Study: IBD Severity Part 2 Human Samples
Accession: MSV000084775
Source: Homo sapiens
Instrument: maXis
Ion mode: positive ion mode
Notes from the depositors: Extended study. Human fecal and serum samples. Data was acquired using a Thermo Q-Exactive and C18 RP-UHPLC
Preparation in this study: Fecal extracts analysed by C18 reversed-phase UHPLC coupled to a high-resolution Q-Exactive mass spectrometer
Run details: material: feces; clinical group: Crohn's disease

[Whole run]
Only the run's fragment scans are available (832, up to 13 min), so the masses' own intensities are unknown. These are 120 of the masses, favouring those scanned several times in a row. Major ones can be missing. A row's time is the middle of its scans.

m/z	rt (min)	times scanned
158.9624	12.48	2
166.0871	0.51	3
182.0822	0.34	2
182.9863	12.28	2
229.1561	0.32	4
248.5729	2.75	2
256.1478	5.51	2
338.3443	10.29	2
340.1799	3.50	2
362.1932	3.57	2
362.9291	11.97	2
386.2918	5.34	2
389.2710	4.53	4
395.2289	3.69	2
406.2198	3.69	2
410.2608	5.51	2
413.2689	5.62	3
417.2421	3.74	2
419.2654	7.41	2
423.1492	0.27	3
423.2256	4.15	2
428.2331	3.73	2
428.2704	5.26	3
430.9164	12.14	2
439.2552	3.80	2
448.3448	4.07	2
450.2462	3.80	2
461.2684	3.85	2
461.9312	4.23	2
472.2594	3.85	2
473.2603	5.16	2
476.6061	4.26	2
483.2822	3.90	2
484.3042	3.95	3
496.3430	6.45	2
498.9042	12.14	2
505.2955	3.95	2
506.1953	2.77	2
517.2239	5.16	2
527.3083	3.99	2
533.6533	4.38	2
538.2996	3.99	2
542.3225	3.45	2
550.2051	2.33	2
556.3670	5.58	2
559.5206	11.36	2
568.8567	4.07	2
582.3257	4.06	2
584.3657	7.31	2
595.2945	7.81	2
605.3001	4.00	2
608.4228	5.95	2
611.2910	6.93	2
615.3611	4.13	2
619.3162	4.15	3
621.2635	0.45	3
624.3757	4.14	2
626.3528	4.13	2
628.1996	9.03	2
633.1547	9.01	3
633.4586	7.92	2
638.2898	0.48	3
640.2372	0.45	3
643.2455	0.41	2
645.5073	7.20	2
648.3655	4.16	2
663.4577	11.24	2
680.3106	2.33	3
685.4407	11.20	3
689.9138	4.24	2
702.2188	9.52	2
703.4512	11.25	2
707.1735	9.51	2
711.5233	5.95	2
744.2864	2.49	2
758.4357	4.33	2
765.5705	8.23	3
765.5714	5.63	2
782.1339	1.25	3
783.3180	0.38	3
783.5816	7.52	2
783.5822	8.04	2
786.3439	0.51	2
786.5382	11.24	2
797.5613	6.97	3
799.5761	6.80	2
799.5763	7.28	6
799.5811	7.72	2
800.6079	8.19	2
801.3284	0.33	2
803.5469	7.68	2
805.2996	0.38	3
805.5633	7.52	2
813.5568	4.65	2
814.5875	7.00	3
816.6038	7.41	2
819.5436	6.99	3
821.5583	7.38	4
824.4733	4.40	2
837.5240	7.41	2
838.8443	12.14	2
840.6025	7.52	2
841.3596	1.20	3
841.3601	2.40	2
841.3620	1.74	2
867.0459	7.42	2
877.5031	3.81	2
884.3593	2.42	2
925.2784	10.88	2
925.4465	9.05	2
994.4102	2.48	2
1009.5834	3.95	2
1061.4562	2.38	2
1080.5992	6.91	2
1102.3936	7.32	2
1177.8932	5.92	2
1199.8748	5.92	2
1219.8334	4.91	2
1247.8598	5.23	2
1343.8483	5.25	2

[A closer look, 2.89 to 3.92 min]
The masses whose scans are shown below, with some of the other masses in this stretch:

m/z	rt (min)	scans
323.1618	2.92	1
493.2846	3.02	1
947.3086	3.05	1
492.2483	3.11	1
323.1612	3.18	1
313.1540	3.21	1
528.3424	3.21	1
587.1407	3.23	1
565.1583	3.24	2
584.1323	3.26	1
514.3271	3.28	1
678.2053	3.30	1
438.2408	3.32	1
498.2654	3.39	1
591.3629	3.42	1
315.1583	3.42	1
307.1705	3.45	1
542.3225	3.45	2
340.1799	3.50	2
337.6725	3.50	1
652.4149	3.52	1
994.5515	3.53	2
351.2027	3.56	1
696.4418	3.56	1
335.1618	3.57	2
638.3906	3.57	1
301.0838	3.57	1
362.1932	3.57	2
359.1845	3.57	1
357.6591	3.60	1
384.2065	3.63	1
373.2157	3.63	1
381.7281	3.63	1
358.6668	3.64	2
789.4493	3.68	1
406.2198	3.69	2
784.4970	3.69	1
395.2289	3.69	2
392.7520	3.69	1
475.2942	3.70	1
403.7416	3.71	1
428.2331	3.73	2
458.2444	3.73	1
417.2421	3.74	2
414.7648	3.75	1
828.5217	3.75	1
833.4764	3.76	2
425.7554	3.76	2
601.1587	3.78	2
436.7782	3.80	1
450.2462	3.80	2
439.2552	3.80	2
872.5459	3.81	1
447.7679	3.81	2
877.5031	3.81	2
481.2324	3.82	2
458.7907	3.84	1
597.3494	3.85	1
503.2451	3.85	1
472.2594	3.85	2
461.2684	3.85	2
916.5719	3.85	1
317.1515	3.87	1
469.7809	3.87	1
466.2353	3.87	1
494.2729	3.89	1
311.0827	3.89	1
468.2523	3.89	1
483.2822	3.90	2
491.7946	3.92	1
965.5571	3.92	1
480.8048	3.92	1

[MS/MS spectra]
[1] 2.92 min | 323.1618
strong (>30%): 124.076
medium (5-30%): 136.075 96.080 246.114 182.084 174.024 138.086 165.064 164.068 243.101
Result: Best ion formula, uncertain: C16H23N2O5+. The call may need more than this one scan. Confidence 0.61.
Peak assignments:
96.080 C6H10N+
124.076 C7H10NO+ loss of C9H13NO4
136.075 C8H10NO+ loss of C8H13NO4
243.101 C15H15O3+

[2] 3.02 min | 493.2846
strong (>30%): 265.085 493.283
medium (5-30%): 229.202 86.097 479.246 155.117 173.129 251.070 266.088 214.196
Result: C28H37N4O4+; most likely C28H36N4O4 as [M+H]+. No structure assigned. Confidence 0.88.
Peak assignments:
86.097 C5H12N+
155.117 C8H15N2O+
173.129 C8H17N2O2+
229.202 C11H25N4O+
251.070 C16H11O3+
265.085 C17H13O3+
493.283 C28H37N4O4+ (precursor)
Candidates for C28H36N4O4 [M+H]+, with the chance of each:
O=C1C2c3cc(ccc3OC2c2ccc(O)cc2)C2CC(O)=NCCCN1CCCCNCCCN2, p=27%
O=C1CC2NCCCNCCCCN(CCCN1)C(=O)C=Cc1ccc(O)c(c1)Oc1ccc2cc1, p=15%
O=C1CC2NCCCNCCCCN(CCCN1)C(=O)C1c3c(cccc32)OC1c1ccc(O)cc1, p=14%
none of these, p=44%

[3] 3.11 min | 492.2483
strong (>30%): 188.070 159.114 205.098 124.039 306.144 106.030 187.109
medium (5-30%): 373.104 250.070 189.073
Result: C23H34N5O7+; most likely C23H33N5O7 as [M+H]+. No structure assigned. Confidence 0.94.
Peak assignments:
106.030 C6H4NO+
124.039 C6H6NO2+
188.070 C11H10NO2+
250.070 C12H12NO5+
306.144 C15H20N3O4+ loss of C8H14N2O3
Candidates for C23H33N5O7 [M+H]+, with the chance of each:
CC(C)C(NC(=O)C(N)CO)C(=O)NC(C(=O)NC(Cc1c[nH]c2ccccc12)C(=O)O)C(C)O (in silico), p=21%
none of these, p=79%

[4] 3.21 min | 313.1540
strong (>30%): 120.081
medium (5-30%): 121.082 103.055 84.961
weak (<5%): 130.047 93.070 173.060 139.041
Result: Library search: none. Formula: undetermined. By mass alone: 120.081 C8H10N+, 103.055 C8H7+.

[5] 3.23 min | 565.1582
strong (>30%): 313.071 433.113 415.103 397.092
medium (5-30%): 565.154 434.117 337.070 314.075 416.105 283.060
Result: Composition C26H29O14+; not identified further. Confidence 1.00. Class: Flavonoids.
Peak assignments:
283.060 C16H11O5+
313.071 C17H13O6+
337.070 C19H13O6+
397.092 C21H17O8+ loss of C5H12O6
415.103 C21H19O9+ loss of C5H10O5
433.113 C21H21O10+ loss of C5H8O4
565.154 C26H29O14+ (precursor)

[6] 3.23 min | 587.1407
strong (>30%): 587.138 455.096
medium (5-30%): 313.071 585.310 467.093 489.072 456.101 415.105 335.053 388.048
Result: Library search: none. Formula: undetermined. Neutral losses: C5H8O4 to 455.096.

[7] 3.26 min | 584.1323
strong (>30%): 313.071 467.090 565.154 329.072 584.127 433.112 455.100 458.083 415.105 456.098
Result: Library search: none. Formula: undetermined.

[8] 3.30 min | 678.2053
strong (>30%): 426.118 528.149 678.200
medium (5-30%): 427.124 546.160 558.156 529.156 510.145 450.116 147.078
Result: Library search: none. Ranked ion formulas (unconfirmed): C29H37NNaO16+, score 0.13. Neutral losses: C5H8O4 to 546.160.

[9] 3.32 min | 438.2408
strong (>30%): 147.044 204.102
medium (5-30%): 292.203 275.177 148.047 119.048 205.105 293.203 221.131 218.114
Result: C25H31N3O4, [M+H]+: Dicoumaroyl Spermidine or an isomer (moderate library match). O=C(C=Cc1ccc(O)cc1)NCCCCNCCCNC(=O)C=Cc1ccc(O)cc1.
Peak assignments:
119.048 C8H7O+
147.044 C9H7O2+
204.102 C12H14NO2+

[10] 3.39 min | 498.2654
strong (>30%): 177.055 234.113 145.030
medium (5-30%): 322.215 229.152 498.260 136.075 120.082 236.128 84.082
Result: Tentatively Di-feruloyl-spermidine, COc1cc(C=CC(=O)NCCCCNCCCNC(=O)C=Cc2ccc(O)c(OC)c2)ccc1O or a related isomer (C27H35N3O6, [M+H]+). This scan alone may not settle the call. Confidence 0.57.
Peak assignments:
136.075 C8H10NO+
177.055 C10H9O3+
234.113 C13H16NO3+
236.128 C13H18NO3+
322.215 C22H28NO+ loss of C5H8N2O5
498.260 C27H36N3O6+ (precursor)
Candidates for C27H35N3O6 [M+H]+, with the chance of each:
Di-feruloyl-spermidine, COc1cc(C=CC(=O)NCCCCNCCCNC(=O)C=Cc2ccc(O)c(OC)c2)ccc1O, p=23%
COc1cc(C=CC(=O)NCCCN(CCCCN)C(=O)C=Cc2ccc(O)c(OC)c2)ccc1O, p=8%
COc1cc(C=CC(=O)NCCCCN(CCCN)C(=O)C=Cc2ccc(O)c(OC)c2)ccc1O, p=6%
none of these, p=63%

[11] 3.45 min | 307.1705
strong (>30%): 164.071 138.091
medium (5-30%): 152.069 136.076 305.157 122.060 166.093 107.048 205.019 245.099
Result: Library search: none. Ranked ion formulas (unconfirmed): C13H27N2O4S+, score 0.10.

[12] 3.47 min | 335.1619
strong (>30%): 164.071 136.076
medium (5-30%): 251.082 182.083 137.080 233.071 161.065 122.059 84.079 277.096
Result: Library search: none. Ranked ion formulas (unconfirmed): C17H23N2O5+, score 0.40. By mass alone: 136.076 C8H10NO+.

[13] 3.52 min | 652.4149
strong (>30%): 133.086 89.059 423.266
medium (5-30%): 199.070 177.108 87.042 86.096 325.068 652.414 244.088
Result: Best ion formula, uncertain: C28H62NO15+.

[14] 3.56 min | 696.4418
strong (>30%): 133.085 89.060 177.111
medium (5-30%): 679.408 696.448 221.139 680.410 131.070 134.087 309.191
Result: Likely HO-PEG15-OH, OCCOCCOCCOCCOCCOCCOCCOCCOCCOCCOCCOCCOCCOCCOCCO (C30H62O16, [M+NH4]+). Confidence 0.74.
Peak assignments:
89.060 C4H9O2+ (piece *CCOCCO)
131.070 C6H11O3+
133.085 C6H13O3+ (piece *CCOCCOCCO)
177.111 C8H17O4+ (piece *CCOCCOCCOCCO)
221.139 C10H21O5+ (piece *CCOCCOCCOCCOCCO)
309.191 C14H29O7+ (piece *CCOCCOCCOCCOCCOCCOCCO)
679.408 C30H63O16+ loss of NH3
Candidates for C30H62O16 [M+NH4]+, with the chance of each:
HO-PEG15-OH, OCCOCCOCCOCCOCCOCCOCCOCCOCCOCCOCCOCCOCCOCCOCCO, p=74%
none of these, p=26%

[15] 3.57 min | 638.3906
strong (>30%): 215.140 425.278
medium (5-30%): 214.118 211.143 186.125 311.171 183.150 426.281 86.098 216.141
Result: C30H52N7O8+; most likely C30H51N7O8 as [M+H]+. No structure assigned.

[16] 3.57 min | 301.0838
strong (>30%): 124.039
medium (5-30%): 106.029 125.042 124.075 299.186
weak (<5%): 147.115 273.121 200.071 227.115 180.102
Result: Best ion formula, uncertain: C15H13N2O5+. Another ion of the same compound would help confirm this. Confidence 0.54.
Peak assignments:
106.029 C6H4NO+ loss of C9H9NO4
124.039 C6H6NO2+ loss of C9H7NO3
200.071 C12H10NO2+ loss of C3H3NO3

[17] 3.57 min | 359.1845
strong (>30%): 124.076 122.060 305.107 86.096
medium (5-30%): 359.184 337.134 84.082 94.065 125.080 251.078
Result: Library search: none. Formula: undetermined. By mass alone: 124.076 C7H10NO+, 122.060 C7H8NO+, 94.065 C6H8N+, 86.096 C5H12N+.

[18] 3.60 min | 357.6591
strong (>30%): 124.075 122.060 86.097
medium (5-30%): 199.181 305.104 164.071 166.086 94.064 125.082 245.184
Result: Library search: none. Formula: undetermined. By mass alone: 125.082 C5H9N4+, 122.060 C7H8NO+, 86.097 C5H12N+.

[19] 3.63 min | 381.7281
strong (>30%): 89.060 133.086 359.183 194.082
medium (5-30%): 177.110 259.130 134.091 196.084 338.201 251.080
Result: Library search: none. Formula: undetermined. By mass alone: 133.086 C6H13O3+, 89.060 C4H9O2+.

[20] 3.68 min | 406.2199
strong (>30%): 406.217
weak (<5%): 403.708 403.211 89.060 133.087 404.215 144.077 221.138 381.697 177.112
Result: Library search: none. Formula: undetermined. By mass alone: 89.060 C4H9O2+.

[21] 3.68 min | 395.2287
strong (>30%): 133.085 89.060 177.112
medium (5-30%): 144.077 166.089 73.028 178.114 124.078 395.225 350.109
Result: Reads as magnesium adduct ion (MgC18H33N3O5+). Confidence 0.52.

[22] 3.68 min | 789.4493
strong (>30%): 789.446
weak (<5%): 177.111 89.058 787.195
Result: Composition C34H70NaO18+; not identified further. Another ion of the same compound would help confirm this.

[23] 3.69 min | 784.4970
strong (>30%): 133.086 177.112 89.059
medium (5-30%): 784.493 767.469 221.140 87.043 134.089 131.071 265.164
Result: Likely HO-PEG17-OH, OCCOCCOCCOCCOCCOCCOCCOCCOCCOCCOCCOCCOCCOCCOCCOCCOCCO (C34H70O18, [M+NH4]+). Confidence 0.79.
Peak assignments:
89.059 C4H9O2+ (piece *CCOCCO)
131.071 C6H11O3+
133.086 C6H13O3+ (piece *CCOCCOCCO)
177.112 C8H17O4+ (piece *CCOCCOCCOCCO)
265.164 C12H25O6+ (piece *CCOCCOCCOCCOCCOCCO)
784.493 C34H74NO18+ (precursor)
Candidates for C34H70O18 [M+NH4]+, with the chance of each:
HO-PEG17-OH, OCCOCCOCCOCCOCCOCCOCCOCCOCCOCCOCCOCCOCCOCCOCCOCCOCCO, p=79%
none of these, p=21%

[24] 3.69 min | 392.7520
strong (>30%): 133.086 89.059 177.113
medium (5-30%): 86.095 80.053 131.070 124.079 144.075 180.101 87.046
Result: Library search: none. Formula: undetermined. By mass alone: 133.086 C6H13O3+, 131.070 C6H11O3+, 89.059 C4H9O2+.

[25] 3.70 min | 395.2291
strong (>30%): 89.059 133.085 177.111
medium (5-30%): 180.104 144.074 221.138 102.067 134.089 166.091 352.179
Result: Reads as magnesium adduct ion (MgC18H33N3O5+). Confidence 0.52.

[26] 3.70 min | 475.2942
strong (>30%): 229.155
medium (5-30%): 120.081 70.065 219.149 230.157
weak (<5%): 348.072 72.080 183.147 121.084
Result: C25H39N4O5+; most likely C25H38N4O5 as [M+H]+. No structure assigned. Confidence 0.98.
Peak assignments:
70.065 C4H8N+
72.080 C4H10N+
120.081 C8H10N+
219.149 C13H19N2O+
229.155 C11H21N2O3+
Candidates for C25H38N4O5 [M+H]+, with the chance of each:
CCC(C)C(NC(=O)C1CCCN1C(=O)C(Cc1ccccc1)NC(=O)C(N)C(C)C)C(=O)O (in silico), p=12%
CC(C)CC(NC(=O)C1CCCN1C(=O)C(Cc1ccccc1)NC(=O)C(N)C(C)C)C(=O)O (in silico), p=5%
none of these, p=83%

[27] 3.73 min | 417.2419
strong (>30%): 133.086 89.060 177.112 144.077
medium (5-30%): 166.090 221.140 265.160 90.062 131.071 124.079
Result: Reads as magnesium adduct ion (MgC13H37N4O9+). Confidence 0.59.

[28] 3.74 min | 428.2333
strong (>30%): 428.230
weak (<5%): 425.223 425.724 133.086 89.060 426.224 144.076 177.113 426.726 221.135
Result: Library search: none. Formula: undetermined. By mass alone: 133.086 C6H13O3+, 89.060 C4H9O2+.

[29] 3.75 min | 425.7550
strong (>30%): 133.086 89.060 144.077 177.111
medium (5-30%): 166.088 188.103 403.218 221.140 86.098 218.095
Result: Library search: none. Formula: undetermined. By mass alone: 133.086 C6H13O3+, 89.060 C4H9O2+.

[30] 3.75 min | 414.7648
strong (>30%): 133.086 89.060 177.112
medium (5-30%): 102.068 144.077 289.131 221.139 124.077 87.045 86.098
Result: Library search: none. Formula: undetermined. By mass alone: 133.086 C6H13O3+, 89.060 C4H9O2+, 87.045 C4H7O2+.

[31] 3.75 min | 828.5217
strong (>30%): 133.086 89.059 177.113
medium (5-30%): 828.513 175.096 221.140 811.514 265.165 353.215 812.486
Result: Best ion formula, uncertain: C36H78NO19+. Confidence 0.84.
Peak assignments:
89.059 C4H9O2+
133.086 C6H13O3+
175.096 C8H15O4+
177.113 C8H17O4+
221.140 C13H19NO2+•
265.165 C12H25O6+
353.215 C16H33O8+
812.486 C35H74NO19+ loss of CH4
828.513 C36H78NO19+ (precursor)

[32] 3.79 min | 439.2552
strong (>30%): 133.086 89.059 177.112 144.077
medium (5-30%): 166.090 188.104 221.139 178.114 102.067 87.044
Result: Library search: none. Formula: undetermined. By mass alone: 133.086 C6H13O3+, 89.059 C4H9O2+, 87.044 C4H7O2+.

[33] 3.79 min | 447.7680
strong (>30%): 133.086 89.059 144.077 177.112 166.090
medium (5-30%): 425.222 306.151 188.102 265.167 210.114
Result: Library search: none. Formula: undetermined. By mass alone: 133.086 C6H13O3+, 89.059 C4H9O2+.

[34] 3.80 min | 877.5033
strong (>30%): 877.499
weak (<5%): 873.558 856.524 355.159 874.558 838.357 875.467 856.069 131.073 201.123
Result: Best ion formula, uncertain: C38H78NaO20+. This scan alone may not settle the call.

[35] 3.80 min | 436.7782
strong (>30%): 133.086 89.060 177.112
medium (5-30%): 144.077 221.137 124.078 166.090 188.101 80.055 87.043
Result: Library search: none. Formula: undetermined. By mass alone: 144.077 C5H10N3O2+, 133.086 C6H13O3+, 89.060 C4H9O2+, 87.043 C4H7O2+.

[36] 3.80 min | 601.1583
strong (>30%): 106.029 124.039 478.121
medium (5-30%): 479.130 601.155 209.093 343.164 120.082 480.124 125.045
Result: [M+H]+ of C30H24N4O10; probably Nicofuranose, O=C(OCC1OC(O)(COC(=O)c2cccnc2)C(OC(=O)c2cccnc2)C1OC(=O)c1cccnc1)c1cccnc1 or a near isomer. Confidence 0.71. Class: Carboxylic acids and derivatives.
Peak assignments:
106.029 C6H4NO+
124.039 C6H6NO2+
209.093 C10H13N2O3+
479.130 C24H21N3O8+•
601.155 C30H25N4O10+ (precursor)
Candidates for C30H24N4O10 [M+H]+, with the chance of each:
Nicofuranose, O=C(OCC1OC(O)(COC(=O)c2cccnc2)C(OC(=O)c2cccnc2)C1OC(=O)c1cccnc1)c1cccnc1, p=36%
O=C(OC1C(O)C(O)C(OC(=O)c2cccnc2)C(OC(=O)c2cccnc2)C1OC(=O)c1cccnc1)c1cccnc1, p=8%
O=C(OCC1OC(OC(=O)c2cccnc2)C(OC(=O)c2cccnc2)C(OC(=O)c2cccnc2)C1O)c1cccnc1 (in silico), p=3%
O=C(OCC1OC(OC(=O)c2cccnc2)C(O)C(OC(=O)c2cccnc2)C1OC(=O)c1cccnc1)c1cccnc1 (in silico), p=3%
none of these, p=50%

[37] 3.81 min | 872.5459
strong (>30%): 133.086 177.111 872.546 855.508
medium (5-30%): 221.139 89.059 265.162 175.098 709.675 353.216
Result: Best ion formula, uncertain: C38H82NO20+. Another ion of the same compound would help confirm this.

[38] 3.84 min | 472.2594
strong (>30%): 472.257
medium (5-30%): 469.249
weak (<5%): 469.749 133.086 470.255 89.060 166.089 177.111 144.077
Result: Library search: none. Formula: undetermined. By mass alone: 133.086 C6H13O3+, 89.060 C4H9O2+.

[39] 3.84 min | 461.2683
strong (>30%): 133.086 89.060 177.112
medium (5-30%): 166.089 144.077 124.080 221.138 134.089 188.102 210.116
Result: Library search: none. Formula: undetermined. By mass alone: 144.077 C5H10N3O2+, 133.086 C6H13O3+, 89.060 C4H9O2+.

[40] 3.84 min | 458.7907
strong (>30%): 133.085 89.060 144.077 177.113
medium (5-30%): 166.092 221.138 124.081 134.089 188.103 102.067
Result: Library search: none. Formula: undetermined. By mass alone: 144.077 C5H10N3O2+, 89.060 C4H9O2+.

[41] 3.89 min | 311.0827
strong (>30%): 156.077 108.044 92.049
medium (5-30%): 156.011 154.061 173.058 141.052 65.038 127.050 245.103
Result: Level 2: Sulfadimethoxine | C12H14N4O4S | [M+H]+ | COc1cc(NS(=O)(=O)c2ccc(N)cc2)nc(OC)n1 No standard was run, so an isomer is possible.
Peak assignments:
65.038 C5H5+
92.049 C6H6N+ (piece *c1ccc(N)cc1)
108.044 C6H6NO+
127.050 C5H7N2O2+ loss of C7H8N2O2S
154.061 C6H8N3O2+ (piece *Nc1cc(OC)nc(OC)n1)
156.011 C6H6NO2S+ (piece *S(=O)(=O)c1ccc(N)cc1)
156.077 C6H10N3O2+ (piece *Nc1cc(OC)nc(OC)n1)
173.058 C9H7N3O+•
245.103 C12H13N4O2+ loss of H2O2S

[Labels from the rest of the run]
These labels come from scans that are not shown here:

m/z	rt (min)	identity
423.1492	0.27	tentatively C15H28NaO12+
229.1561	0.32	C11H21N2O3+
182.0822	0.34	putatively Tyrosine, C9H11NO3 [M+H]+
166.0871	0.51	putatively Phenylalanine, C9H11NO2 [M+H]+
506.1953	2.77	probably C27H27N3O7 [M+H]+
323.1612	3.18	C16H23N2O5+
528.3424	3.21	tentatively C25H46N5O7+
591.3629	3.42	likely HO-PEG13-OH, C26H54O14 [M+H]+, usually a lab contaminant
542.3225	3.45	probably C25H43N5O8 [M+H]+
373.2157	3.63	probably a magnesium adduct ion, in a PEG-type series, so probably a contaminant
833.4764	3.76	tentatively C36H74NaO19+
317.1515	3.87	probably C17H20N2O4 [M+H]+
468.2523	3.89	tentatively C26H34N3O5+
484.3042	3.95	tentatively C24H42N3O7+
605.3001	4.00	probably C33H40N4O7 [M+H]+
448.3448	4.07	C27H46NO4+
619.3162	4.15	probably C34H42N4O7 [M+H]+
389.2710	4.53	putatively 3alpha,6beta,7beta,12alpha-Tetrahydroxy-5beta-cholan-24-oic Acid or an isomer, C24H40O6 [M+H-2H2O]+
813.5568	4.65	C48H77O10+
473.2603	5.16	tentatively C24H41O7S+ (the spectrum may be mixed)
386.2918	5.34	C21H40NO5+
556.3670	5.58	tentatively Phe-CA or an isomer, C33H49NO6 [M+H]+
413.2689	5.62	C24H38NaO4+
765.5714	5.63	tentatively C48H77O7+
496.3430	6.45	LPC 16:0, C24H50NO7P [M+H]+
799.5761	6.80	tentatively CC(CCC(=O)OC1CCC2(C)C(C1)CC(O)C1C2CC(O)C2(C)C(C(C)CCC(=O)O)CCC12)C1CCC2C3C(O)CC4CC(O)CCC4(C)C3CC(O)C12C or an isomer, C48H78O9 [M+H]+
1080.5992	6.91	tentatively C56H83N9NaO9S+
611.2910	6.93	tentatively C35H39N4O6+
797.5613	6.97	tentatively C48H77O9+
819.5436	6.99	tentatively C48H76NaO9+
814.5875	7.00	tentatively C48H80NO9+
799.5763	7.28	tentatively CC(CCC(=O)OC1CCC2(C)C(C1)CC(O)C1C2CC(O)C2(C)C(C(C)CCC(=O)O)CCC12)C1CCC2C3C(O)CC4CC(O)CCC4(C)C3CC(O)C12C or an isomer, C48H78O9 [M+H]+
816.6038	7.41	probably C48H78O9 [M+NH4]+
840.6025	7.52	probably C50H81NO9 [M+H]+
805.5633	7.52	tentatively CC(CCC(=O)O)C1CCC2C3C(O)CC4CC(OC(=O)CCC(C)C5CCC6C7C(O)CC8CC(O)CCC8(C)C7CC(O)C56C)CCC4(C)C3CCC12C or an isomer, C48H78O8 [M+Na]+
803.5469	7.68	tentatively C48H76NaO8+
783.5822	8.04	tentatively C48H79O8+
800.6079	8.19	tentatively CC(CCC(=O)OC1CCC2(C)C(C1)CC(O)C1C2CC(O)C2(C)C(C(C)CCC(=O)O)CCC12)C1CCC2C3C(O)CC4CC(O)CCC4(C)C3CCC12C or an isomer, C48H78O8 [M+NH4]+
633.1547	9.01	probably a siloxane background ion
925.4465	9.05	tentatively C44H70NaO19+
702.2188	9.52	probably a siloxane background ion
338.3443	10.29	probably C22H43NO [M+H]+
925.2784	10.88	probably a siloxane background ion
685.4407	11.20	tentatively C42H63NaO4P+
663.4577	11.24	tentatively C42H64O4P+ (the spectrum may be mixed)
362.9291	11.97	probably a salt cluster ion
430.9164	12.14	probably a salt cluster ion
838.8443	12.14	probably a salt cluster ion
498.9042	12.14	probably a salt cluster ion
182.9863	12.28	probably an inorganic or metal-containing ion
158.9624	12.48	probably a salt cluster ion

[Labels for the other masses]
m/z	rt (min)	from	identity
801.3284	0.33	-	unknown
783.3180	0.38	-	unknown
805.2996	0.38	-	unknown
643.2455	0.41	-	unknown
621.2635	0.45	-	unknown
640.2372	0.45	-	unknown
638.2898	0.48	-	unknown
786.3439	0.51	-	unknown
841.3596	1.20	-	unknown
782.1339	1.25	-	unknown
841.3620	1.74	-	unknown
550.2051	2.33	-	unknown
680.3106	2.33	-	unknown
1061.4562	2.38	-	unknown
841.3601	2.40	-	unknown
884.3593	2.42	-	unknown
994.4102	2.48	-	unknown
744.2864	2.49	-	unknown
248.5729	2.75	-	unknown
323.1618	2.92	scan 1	tentatively C16H23N2O5+
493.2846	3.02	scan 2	probably C28H36N4O4 [M+H]+
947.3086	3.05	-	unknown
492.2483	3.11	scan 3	probably C23H33N5O7 [M+H]+
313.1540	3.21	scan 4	unknown
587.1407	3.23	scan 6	unknown
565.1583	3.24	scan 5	C26H29O14+
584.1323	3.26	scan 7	unknown
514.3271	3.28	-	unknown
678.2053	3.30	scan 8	unknown
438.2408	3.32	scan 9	tentatively Dicoumaroyl Spermidine or an isomer, C25H31N3O4 [M+H]+
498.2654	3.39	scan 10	tentatively Di-feruloyl-spermidine or an isomer, C27H35N3O6 [M+H]+
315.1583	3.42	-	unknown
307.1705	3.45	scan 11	unknown
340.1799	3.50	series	likely a PEG-type polymer or detergent, one of a series 44.026 Da apart in neutral mass
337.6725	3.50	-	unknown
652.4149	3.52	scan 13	tentatively C28H62NO15+
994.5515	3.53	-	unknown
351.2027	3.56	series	likely a PEG-type polymer or detergent, one of a series 44.026 Da apart in neutral mass
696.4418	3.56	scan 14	likely HO-PEG15-OH, C30H62O16 [M+NH4]+, usually a lab contaminant
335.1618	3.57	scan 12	unknown
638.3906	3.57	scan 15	probably C30H51N7O8 [M+H]+
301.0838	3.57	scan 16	tentatively C15H13N2O5+
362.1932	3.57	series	likely a PEG-type polymer or detergent, one of a series 44.026 Da apart in neutral mass
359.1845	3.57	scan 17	unknown
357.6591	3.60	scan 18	unknown
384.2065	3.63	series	likely a PEG-type polymer or detergent, one of a series 44.026 Da apart in neutral mass
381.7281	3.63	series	likely a PEG-type polymer or detergent, one of a series 44.026 Da apart in neutral mass
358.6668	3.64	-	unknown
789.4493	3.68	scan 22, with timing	probably [M+Na]+ of the molecule that gives 784.4970 (likely HO-PEG17-OH), usually a lab contaminant
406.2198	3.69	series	likely a PEG-type polymer or detergent, one of a series 44.026 Da apart in neutral mass
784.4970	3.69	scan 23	likely HO-PEG17-OH, C34H70O18 [M+NH4]+, usually a lab contaminant
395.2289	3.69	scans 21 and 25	probably a magnesium adduct ion, in a PEG-type series, so probably a contaminant
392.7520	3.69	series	likely a PEG-type polymer or detergent, one of a series 44.026 Da apart in neutral mass
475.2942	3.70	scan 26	probably C25H38N4O5 [M+H]+
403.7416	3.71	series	likely a PEG-type polymer or detergent, one of a series 44.026 Da apart in neutral mass
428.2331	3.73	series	likely a PEG-type polymer or detergent, one of a series 44.026 Da apart in neutral mass
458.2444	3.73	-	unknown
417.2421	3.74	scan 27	probably a magnesium adduct ion, in a PEG-type series, so probably a contaminant
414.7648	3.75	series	likely a PEG-type polymer or detergent, one of a series 44.026 Da apart in neutral mass
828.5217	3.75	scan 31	tentatively C36H78NO19+
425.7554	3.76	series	likely a PEG-type polymer or detergent, one of a series 44.026 Da apart in neutral mass
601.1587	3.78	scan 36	likely Nicofuranose or an isomer, C30H24N4O10 [M+H]+
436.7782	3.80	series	likely a PEG-type polymer or detergent, one of a series 44.026 Da apart in neutral mass
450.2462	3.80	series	likely a PEG-type polymer or detergent, one of a series 44.026 Da apart in neutral mass
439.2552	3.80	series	likely a PEG-type polymer or detergent, one of a series 44.026 Da apart in neutral mass
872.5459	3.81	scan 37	tentatively C38H82NO20+
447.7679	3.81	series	likely a PEG-type polymer or detergent, one of a series 44.026 Da apart in neutral mass
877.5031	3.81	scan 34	tentatively C38H78NaO20+
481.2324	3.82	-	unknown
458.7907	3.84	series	likely a PEG-type polymer or detergent, one of a series 44.026 Da apart in neutral mass
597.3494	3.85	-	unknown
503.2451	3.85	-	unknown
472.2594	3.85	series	likely a PEG-type polymer or detergent, one of a series 44.026 Da apart in neutral mass
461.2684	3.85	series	likely a PEG-type polymer or detergent, one of a series 44.026 Da apart in neutral mass
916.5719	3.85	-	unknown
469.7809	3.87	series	likely a PEG-type polymer or detergent, one of a series 44.026 Da apart in neutral mass
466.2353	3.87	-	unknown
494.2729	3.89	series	likely a PEG-type polymer or detergent, one of a series 44.026 Da apart in neutral mass
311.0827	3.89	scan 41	putatively Sulfadimethoxine, C12H14N4O4S [M+H]+, often an added standard
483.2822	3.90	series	likely a PEG-type polymer or detergent, one of a series 44.026 Da apart in neutral mass
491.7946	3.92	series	likely a PEG-type polymer or detergent, one of a series 44.026 Da apart in neutral mass
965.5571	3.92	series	likely a PEG-type polymer or detergent, one of a series 44.026 Da apart in neutral mass
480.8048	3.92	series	likely a PEG-type polymer or detergent, one of a series 44.026 Da apart in neutral mass
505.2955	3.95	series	likely a PEG-type polymer or detergent, one of a series 44.026 Da apart in neutral mass
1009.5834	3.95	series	likely a PEG-type polymer or detergent, one of a series 44.026 Da apart in neutral mass
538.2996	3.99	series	likely a PEG-type polymer or detergent, one of a series 44.026 Da apart in neutral mass
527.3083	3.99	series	likely a PEG-type polymer or detergent, one of a series 44.026 Da apart in neutral mass
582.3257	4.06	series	likely a PEG-type polymer or detergent, one of a series 44.026 Da apart in neutral mass
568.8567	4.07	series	likely a PEG-type polymer or detergent, one of a series 44.026 Da apart in neutral mass
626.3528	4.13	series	likely a PEG-type polymer or detergent, one of a series 44.026 Da apart in neutral mass
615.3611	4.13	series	likely a PEG-type polymer or detergent, one of a series 44.026 Da apart in neutral mass
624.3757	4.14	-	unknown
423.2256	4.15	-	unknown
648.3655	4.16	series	likely a PEG-type polymer or detergent, one of a series 44.026 Da apart in neutral mass
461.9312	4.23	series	likely a PEG-type polymer or detergent, one of a series 44.026 Da apart in neutral mass
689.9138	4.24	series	likely a PEG-type polymer or detergent, one of a series 44.026 Da apart in neutral mass
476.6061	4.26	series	likely a PEG-type polymer or detergent, one of a series 44.026 Da apart in neutral mass
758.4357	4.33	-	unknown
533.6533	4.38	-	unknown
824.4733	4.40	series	likely a PEG-type polymer or detergent, one of a series 44.026 Da apart in neutral mass
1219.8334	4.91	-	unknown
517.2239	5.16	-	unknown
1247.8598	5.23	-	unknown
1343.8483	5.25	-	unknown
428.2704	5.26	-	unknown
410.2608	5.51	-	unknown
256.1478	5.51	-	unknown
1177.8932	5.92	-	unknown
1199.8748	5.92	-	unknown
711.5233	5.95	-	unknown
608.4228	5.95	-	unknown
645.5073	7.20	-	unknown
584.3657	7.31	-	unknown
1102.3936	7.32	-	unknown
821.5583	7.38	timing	probably [M+Na]+ of the molecule that gives 816.6038 (C48H78O9)
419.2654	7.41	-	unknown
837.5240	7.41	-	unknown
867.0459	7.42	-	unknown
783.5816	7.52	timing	probably [M+H]+ of the molecule that gives 805.5633 (C48H78O8)
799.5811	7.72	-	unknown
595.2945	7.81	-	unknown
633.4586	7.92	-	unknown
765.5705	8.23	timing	probably [M+H-H2O]+ of the molecule that gives 800.6079 (C48H78O8)
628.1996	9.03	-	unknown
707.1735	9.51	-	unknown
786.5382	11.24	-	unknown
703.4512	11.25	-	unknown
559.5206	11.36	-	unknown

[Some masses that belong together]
- At 3.69 min, 2 masses probably come from one molecule, likely HO-PEG17-OH (C34H70O18), usually a lab contaminant: 784.4970 [M+NH4]+ and 789.4493 [M+Na]+.
- At 7.41 min, 2 masses probably come from one molecule, C48H78O9: 816.6038 [M+NH4]+ and 821.5583 [M+Na]+.
- At 7.52 min, 2 masses probably come from one molecule, tentatively CC(CCC(=O)O)C1CCC2C3C(O)CC4CC(OC(=O)CCC(C)C5CCC6C7C(O)CC8CC(O)CCC8(C)C7CC(O)C56C)CCC4(C)C3CCC12C or an isomer (C48H78O8): 805.5633 [M+Na]+ and 783.5816 [M+H]+.
- At 8.19 min, 2 masses probably come from one molecule, tentatively CC(CCC(=O)OC1CCC2(C)C(C1)CC(O)C1C2CC(O)C2(C)C(C(C)CCC(=O)O)CCC12)C1CCC2C3C(O)CC4CC(O)CCC4(C)C3CCC12C or an isomer (C48H78O8): 800.6079 [M+NH4]+ and 765.5705 [M+H-H2O]+.